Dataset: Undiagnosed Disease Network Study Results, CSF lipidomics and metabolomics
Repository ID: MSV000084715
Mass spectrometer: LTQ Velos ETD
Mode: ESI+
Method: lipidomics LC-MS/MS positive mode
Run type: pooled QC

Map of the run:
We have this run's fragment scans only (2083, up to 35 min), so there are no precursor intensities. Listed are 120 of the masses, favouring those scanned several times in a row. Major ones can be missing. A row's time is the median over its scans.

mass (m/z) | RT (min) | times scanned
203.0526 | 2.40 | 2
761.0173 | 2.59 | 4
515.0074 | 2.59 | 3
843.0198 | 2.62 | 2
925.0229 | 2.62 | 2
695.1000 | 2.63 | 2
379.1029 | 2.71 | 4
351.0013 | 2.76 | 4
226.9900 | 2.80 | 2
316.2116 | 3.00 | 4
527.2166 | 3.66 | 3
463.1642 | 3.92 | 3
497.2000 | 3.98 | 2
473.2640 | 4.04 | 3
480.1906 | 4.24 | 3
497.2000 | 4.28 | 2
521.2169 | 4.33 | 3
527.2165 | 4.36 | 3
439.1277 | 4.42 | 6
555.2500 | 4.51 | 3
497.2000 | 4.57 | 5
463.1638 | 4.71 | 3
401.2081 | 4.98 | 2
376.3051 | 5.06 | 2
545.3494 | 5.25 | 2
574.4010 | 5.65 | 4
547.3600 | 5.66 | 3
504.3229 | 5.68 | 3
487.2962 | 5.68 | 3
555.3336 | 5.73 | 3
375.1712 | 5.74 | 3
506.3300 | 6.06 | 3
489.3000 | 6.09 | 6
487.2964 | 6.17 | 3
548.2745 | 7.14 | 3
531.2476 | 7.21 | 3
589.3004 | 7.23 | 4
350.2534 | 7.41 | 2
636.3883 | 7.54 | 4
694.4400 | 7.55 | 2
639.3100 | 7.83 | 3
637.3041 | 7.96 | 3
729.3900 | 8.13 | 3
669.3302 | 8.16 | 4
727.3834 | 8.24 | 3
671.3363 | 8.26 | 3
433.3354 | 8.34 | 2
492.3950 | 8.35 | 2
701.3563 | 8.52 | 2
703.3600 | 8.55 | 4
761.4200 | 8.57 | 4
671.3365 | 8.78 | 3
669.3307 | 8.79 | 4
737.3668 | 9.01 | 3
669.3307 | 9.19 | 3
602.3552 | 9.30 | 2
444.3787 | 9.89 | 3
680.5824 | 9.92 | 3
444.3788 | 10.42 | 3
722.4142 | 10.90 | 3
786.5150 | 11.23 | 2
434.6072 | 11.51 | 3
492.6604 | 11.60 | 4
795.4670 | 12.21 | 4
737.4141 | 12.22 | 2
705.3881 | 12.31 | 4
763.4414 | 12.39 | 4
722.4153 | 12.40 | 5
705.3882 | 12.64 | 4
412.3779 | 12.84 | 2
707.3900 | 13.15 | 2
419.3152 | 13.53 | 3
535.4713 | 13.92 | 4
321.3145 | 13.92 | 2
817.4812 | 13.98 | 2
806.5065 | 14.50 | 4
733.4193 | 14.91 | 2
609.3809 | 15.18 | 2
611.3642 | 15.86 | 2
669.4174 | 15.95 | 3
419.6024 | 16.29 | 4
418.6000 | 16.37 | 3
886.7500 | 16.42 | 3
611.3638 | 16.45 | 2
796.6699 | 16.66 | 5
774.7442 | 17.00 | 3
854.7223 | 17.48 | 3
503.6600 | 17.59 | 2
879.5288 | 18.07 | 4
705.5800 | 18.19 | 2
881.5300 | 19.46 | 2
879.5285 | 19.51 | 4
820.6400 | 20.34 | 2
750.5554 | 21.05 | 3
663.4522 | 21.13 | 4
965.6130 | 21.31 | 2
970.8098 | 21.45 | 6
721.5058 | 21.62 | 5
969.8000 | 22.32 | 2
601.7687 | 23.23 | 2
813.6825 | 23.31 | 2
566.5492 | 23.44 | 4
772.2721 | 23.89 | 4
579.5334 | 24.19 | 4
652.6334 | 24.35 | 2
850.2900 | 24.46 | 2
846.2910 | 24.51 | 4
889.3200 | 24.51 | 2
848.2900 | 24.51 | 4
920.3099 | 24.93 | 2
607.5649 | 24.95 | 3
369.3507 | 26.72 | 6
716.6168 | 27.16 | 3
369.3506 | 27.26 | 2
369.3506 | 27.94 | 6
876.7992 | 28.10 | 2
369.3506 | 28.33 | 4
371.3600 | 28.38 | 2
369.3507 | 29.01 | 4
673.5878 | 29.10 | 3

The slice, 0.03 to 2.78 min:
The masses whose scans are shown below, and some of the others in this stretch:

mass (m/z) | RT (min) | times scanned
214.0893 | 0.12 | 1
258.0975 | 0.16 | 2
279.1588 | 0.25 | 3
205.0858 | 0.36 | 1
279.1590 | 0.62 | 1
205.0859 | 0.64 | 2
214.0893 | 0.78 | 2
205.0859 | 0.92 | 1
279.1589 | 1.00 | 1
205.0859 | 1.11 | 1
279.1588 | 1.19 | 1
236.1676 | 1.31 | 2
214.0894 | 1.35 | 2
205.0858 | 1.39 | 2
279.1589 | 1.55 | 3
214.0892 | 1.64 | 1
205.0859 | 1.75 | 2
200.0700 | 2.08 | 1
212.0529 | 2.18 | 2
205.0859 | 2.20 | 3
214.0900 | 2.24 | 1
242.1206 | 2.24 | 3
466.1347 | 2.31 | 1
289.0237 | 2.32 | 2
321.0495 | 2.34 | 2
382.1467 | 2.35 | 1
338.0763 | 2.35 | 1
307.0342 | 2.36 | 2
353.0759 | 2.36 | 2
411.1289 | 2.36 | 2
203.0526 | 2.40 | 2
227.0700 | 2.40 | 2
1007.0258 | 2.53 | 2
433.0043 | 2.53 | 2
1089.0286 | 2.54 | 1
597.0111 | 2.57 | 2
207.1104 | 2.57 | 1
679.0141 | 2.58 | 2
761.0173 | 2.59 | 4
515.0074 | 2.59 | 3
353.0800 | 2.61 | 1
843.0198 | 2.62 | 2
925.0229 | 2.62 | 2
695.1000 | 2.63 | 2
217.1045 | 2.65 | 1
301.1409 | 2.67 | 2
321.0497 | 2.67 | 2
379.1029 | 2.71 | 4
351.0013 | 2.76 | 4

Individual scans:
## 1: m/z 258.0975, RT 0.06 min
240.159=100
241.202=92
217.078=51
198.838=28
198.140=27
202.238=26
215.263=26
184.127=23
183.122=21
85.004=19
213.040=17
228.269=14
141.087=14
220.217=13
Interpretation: Mass differences fit C2H7N to 213.040.

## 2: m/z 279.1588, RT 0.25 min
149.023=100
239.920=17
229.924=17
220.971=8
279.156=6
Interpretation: C16H23O4+; most likely C16H22O4 as [M+H]+. No structure assigned. Confidence 0.79. Class: Benzene and substituted derivatives. This scan alone may not settle the call.
Annotated peaks: m/z 279.156 C16H23O4+ (precursor); m/z 149.023 C8H5O3+ (loss of C8H18O)

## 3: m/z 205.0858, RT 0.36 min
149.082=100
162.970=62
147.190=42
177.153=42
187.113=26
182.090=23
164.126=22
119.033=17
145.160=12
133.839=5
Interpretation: Best ion formula, uncertain: C12H13O3+. This scan alone may not settle the call. Some main peaks are unassigned, so the spectrum may be mixed.

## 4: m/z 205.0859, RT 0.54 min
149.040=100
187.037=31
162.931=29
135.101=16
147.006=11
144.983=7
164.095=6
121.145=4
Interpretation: Best ion formula, uncertain: C12H13O3+. This scan alone may not settle the call. Some main peaks are unassigned, so the spectrum may be mixed.

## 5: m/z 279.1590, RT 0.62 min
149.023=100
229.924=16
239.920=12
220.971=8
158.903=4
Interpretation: C16H23O4+; most likely C16H22O4 as [M+H]+. No structure assigned. Confidence 0.79. Class: Benzene and substituted derivatives. This scan alone may not settle the call.
Annotated peaks: m/z 149.023 C8H5O3+ (loss of C8H18O)

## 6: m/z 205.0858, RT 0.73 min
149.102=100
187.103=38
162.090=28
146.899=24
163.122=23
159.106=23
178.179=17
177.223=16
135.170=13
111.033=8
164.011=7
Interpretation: Best ion formula, uncertain: C12H13O3+. This scan alone may not settle the call. Some main peaks are unassigned, so the spectrum may be mixed.

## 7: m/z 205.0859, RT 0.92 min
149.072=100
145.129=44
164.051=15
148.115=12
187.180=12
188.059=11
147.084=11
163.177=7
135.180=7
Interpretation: Best ion formula, uncertain: C12H13O3+. This scan alone may not settle the call. Some main peaks are unassigned, so the spectrum may be mixed.

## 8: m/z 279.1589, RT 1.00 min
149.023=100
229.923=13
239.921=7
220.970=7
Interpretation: C16H23O4+; most likely C16H22O4 as [M+H]+. No structure assigned. This scan alone may not settle the call. Confidence 0.79.
Annotated peaks: m/z 149.023 C8H5O3+ (loss of C8H18O)
Possible structures (probability): Dibutyl phthalate, CCCCOC(=O)c1ccccc1C(=O)OCCCC as [M+H]+, p=0.14; CCC1C(=O)OC2OC3(C)CCC4C(C)CCC1C24OO3 as [M+H-H2O]+, p=0.03; not listed, p=0.83

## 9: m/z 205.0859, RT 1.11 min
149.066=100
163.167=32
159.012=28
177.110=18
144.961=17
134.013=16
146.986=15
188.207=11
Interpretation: Best ion formula, uncertain: C12H13O3+. This scan alone may not settle the call. Some main peaks are unassigned, so the spectrum may be mixed.

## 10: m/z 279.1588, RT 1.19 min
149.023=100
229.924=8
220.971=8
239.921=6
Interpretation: C16H23O4+; most likely C16H22O4 as [M+H]+. No structure assigned. Confidence 0.89. Class: Benzene and substituted derivatives. This scan alone may not settle the call.
Annotated peaks: m/z 149.023 C8H5O3+ (loss of C8H18O)

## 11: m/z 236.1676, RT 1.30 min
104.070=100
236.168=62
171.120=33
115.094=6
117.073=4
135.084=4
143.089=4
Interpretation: Ranked ion formulas (unconfirmed): C11H26NO2S+ 0.77. Top candidate: [M+H]+ of C11H25NO2S. If C11H26NO2S+: peaks explained: 171.120 C10H19S+, 143.089 C8H15S+, 135.084 C6H15OS+, 117.073 C6H13S+, 104.070 C4H10NO2+.

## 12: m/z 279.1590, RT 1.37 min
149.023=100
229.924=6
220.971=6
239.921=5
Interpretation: C16H23O4+; most likely C16H22O4 as [M+H]+. No structure assigned. Confidence 0.89. Class: Benzene and substituted derivatives. This scan alone may not settle the call.
Annotated peaks: m/z 149.023 C8H5O3+ (loss of C8H18O)
Possible structures for C16H22O4 [M+H]+ (probability): Dibutyl phthalate, CCCCOC(=O)c1ccccc1C(=O)OCCCC, p=0.34; Diisobutyl phthalate, CC(C)COC(=O)c1ccccc1C(=O)OCC(C)C, p=0.05; Octyl hydrogen phthalate, CCCCCCCCOC(=O)c1ccccc1C(=O)O, p=0.04; not listed, p=0.57

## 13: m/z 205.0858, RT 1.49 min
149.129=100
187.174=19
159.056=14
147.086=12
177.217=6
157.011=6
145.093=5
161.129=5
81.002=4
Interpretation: Best ion formula, uncertain: C12H13O3+. This scan alone may not settle the call. Some main peaks are unassigned, so the spectrum may be mixed.

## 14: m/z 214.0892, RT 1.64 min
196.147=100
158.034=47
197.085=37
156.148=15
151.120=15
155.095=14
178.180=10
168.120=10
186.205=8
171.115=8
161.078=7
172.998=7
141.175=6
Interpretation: Best ion formula, uncertain: C10H16NO2S+. This scan alone may not settle the call. Some main peaks are unassigned, so the spectrum may be mixed.

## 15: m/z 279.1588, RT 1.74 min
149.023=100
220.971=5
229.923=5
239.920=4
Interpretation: C16H23O4+; most likely C16H22O4 as [M+H]+. No structure assigned. Confidence 0.92. Class: Benzene and substituted derivatives.
Annotated peaks: m/z 149.023 C8H5O3+ (loss of C8H18O)

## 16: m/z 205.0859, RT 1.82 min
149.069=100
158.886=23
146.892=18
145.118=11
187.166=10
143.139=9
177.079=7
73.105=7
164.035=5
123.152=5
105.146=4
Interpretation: Best ion formula, uncertain: C12H13O3+. This scan alone may not settle the call. Some main peaks are unassigned, so the spectrum may be mixed.

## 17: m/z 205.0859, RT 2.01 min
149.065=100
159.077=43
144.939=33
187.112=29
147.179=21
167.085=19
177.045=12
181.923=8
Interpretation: Best ion formula, uncertain: C12H13O3+. This scan alone may not settle the call. Some main peaks are unassigned, so the spectrum may be mixed.

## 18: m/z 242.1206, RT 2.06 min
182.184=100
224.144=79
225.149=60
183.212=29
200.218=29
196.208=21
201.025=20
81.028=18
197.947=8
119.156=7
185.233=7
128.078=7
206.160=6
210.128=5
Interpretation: Best ion formula, uncertain: C12H20NO2S+. This scan alone may not settle the call. Some main peaks are unassigned, so the spectrum may be mixed.

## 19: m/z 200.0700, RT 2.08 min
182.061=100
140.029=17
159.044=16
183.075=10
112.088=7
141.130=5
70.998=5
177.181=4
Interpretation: C12H10NO2+; most likely C12H9NO2 as [M+H]+. No structure assigned. Confidence 0.72.
Annotated peaks: m/z 182.061 C12H8NO+ (loss of H2O); m/z 159.044 C10H7O2+ (loss of C2H3N)

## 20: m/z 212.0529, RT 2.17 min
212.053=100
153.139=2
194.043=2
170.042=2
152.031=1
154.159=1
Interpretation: Best ion formula, uncertain: C7H11NNaO5+. Confidence 0.86.
Annotated peaks: m/z 212.053 C7H11NNaO5+ (precursor); m/z 194.043 C7H9NNaO4+ (loss of H2O); m/z 170.042 C5H9NNaO4+ (loss of C2H2O); m/z 152.031 C5H7NNaO3+ (loss of C2H4O2)
Possible structures for C7H11NO5 [M+Na]+ (probability): dimethyl 2-acetamidopropanedioate, COC(=O)C(NC(C)=O)C(=O)OC, p=0.15; 2-acetamido-4-methoxy-4-oxobutanoic acid, COC(=O)CC(NC(C)=O)C(=O)O, p=0.04; not listed, p=0.81

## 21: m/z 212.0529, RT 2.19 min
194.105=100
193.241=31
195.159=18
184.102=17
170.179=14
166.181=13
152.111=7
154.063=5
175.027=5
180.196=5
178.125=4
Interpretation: Best ion formula, uncertain: C7H11NNaO5+. This scan alone may not settle the call. Some main peaks are unassigned, so the spectrum may be mixed.

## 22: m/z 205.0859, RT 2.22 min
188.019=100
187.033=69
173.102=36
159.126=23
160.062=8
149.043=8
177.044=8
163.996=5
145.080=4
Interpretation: The ion is C12H13O3+. This scan alone may not settle the call. Some main peaks are unassigned, so the spectrum may be mixed.

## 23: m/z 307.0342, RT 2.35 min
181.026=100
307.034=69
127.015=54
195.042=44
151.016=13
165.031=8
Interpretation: Best ion formula, uncertain: C7H17O9P2+. Another ion of the same compound would help confirm this. Confidence 0.87.
Annotated peaks: m/z 307.034 C7H17O9P2+ (precursor); m/z 195.042 C6H12O5P+ (loss of CH5O4P); m/z 181.026 C5H10O5P+ (loss of C2H7O4P); m/z 165.031 C5H10O4P+ (loss of C2H7O5P); m/z 151.016 C4H8O4P+ (loss of C3H9O5P); m/z 127.015 C2H8O4P+ (loss of C5H9O5P)

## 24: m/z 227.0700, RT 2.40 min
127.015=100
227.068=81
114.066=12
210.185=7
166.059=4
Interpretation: Best ion formula, uncertain: C12H12NaO3+. Another ion of the same compound would help confirm this. Confidence 0.71.
Annotated peaks: m/z 227.068 C12H12NaO3+ (precursor); m/z 127.015 C7H4NaO+ (loss of C5H8O2)

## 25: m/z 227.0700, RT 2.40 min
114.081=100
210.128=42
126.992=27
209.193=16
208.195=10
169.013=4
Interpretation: Best ion formula, uncertain: C12H12NaO3+. Another ion of the same compound would help confirm this. Some main peaks are unassigned, so the spectrum may be mixed.

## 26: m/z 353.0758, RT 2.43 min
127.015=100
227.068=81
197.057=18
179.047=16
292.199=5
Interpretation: C9H23O10P2+; most likely C9H22O10P2 as [M+H]+. No structure assigned. Confidence 0.83.
Annotated peaks: m/z 227.068 C7H16O6P+ (loss of C2H7O4P); m/z 197.057 C6H14O5P+ (loss of C3H9O5P); m/z 179.047 C6H12O4P+; m/z 127.015 C2H8O4P+
Possible structures for C9H22O10P2 [M+H]+ (probability): COP(=O)(OC)OCC(CO)(CO)COP(=O)(OC)OC (in silico), p=0.18; not listed, p=0.82

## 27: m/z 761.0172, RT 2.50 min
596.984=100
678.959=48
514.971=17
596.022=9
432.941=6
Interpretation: Reads as salt cluster ion (C18H27O18Na10+). This scan alone may not settle the call. Confidence 0.84.

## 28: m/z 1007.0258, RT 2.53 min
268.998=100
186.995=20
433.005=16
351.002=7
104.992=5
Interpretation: Reads as salt cluster ion (C24H36O24Na13+). Confidence 0.54.

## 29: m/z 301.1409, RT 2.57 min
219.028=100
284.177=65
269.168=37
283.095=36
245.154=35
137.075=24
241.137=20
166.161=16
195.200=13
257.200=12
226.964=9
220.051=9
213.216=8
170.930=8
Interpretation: Best ion formula, uncertain: C16H22NaO4+. This scan alone may not settle the call.

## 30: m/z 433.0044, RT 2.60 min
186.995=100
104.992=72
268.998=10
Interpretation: Reads as salt cluster ion (C10H15O10Na6+). Confidence 0.87.

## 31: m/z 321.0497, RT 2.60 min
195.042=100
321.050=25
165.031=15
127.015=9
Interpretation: Ranked ion formulas (unconfirmed): C15H8F3N2O3+ 0.69; C8H19O9P2+ 0.16. Top candidate: [M+H]+ of C15H7F3N2O3. If C15H8F3N2O3+: fragment formulas: 195.042 C11H6F3+, 165.031 C7H5N2O3+, 127.015 C4H3N2O3+.

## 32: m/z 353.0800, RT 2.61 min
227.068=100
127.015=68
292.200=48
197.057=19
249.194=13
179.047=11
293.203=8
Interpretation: C9H23O10P2+; most likely C9H22O10P2 as [M+H]+. No structure assigned. Confidence 0.81.
Annotated peaks: m/z 227.068 C7H16O6P+ (loss of C2H7O4P); m/z 197.057 C6H14O5P+ (loss of C3H9O5P); m/z 179.047 C6H12O4P+; m/z 127.015 C2H8O4P+
Possible structures for C9H22O10P2 [M+H]+ (probability): COP(=O)(OC)OCC(CO)(CO)COP(=O)(OC)OC (in silico), p=0.18; not listed, p=0.82

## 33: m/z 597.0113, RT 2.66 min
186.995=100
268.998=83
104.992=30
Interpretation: Reads as salt cluster ion (C14H21O14Na8+). Confidence 0.94.

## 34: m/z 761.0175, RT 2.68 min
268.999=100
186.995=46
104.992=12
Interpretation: Reads as salt cluster ion (C18H27O18Na10+). Confidence 0.85.

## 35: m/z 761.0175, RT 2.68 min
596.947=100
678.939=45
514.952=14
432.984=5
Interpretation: Reads as salt cluster ion (C18H27O18Na10+). This scan alone may not settle the call. Confidence 0.84.

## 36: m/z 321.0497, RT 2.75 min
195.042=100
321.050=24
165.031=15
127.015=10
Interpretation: Ranked ion formulas (unconfirmed): C8H19O9P2+ 0.33; C10H14N2O8P+ 0.09.

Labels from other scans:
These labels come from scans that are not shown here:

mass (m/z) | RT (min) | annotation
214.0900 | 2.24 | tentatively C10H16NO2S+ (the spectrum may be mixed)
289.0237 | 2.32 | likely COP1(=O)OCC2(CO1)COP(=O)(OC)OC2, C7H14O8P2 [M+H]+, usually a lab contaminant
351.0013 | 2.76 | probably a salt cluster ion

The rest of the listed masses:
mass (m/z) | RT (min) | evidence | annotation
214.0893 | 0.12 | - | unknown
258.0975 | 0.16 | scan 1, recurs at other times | unknown (perhaps background, or a peak's tail)
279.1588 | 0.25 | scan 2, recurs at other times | probably C16H22O4 [M+H]+ (perhaps background, or a peak's tail)
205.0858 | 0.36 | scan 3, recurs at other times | tentatively C12H13O3+ (the spectrum may be mixed) (perhaps background, or a peak's tail)
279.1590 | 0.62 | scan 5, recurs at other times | probably C16H22O4 [M+H]+ (perhaps background, or a peak's tail)
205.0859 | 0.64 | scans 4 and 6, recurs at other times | tentatively C12H13O3+ (the spectrum may be mixed) (perhaps background, or a peak's tail)
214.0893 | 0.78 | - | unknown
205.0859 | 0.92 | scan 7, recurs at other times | tentatively C12H13O3+ (the spectrum may be mixed) (perhaps background, or a peak's tail)
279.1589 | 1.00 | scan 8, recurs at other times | probably C16H22O4 [M+H]+ (perhaps background, or a peak's tail)
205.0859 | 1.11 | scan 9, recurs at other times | tentatively C12H13O3+ (the spectrum may be mixed) (perhaps background, or a peak's tail)
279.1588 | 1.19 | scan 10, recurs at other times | probably C16H22O4 [M+H]+ (perhaps background, or a peak's tail)
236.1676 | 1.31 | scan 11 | unknown
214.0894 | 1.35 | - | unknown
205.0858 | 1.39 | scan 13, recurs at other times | tentatively C12H13O3+ (the spectrum may be mixed) (perhaps background, or a peak's tail)
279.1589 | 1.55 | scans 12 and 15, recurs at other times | probably C16H22O4 [M+H]+ (perhaps background, or a peak's tail)
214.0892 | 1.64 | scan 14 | tentatively C10H16NO2S+ (the spectrum may be mixed)
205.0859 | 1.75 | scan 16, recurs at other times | tentatively C12H13O3+ (the spectrum may be mixed) (perhaps background, or a peak's tail)
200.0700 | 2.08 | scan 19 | probably C12H9NO2 [M+H]+
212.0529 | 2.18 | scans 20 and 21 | tentatively C7H11NNaO5+
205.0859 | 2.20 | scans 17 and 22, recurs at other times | tentatively C12H13O3+ (the spectrum may be mixed) (perhaps background, or a peak's tail)
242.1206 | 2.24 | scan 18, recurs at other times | tentatively C12H20NO2S+ (the spectrum may be mixed) (perhaps background, or a peak's tail)
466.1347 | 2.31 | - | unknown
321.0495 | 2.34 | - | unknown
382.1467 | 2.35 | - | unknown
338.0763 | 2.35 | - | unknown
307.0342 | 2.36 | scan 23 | tentatively C7H17O9P2+
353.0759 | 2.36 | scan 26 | probably C9H22O10P2 [M+H]+
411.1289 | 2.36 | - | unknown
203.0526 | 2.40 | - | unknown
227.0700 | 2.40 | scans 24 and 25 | tentatively C12H12NaO3+
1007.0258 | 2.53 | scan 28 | probably a salt cluster ion
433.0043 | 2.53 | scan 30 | probably a salt cluster ion
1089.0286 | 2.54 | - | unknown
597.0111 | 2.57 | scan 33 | probably a salt cluster ion
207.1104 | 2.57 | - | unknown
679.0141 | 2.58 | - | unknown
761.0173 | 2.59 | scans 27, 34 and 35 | probably a salt cluster ion
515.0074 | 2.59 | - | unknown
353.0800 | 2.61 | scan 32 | probably C9H22O10P2 [M+H]+
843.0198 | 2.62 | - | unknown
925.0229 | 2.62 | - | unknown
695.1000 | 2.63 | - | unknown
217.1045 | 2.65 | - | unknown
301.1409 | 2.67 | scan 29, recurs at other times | tentatively C16H22NaO4+ (perhaps background, or a peak's tail)
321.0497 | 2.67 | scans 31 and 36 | unknown
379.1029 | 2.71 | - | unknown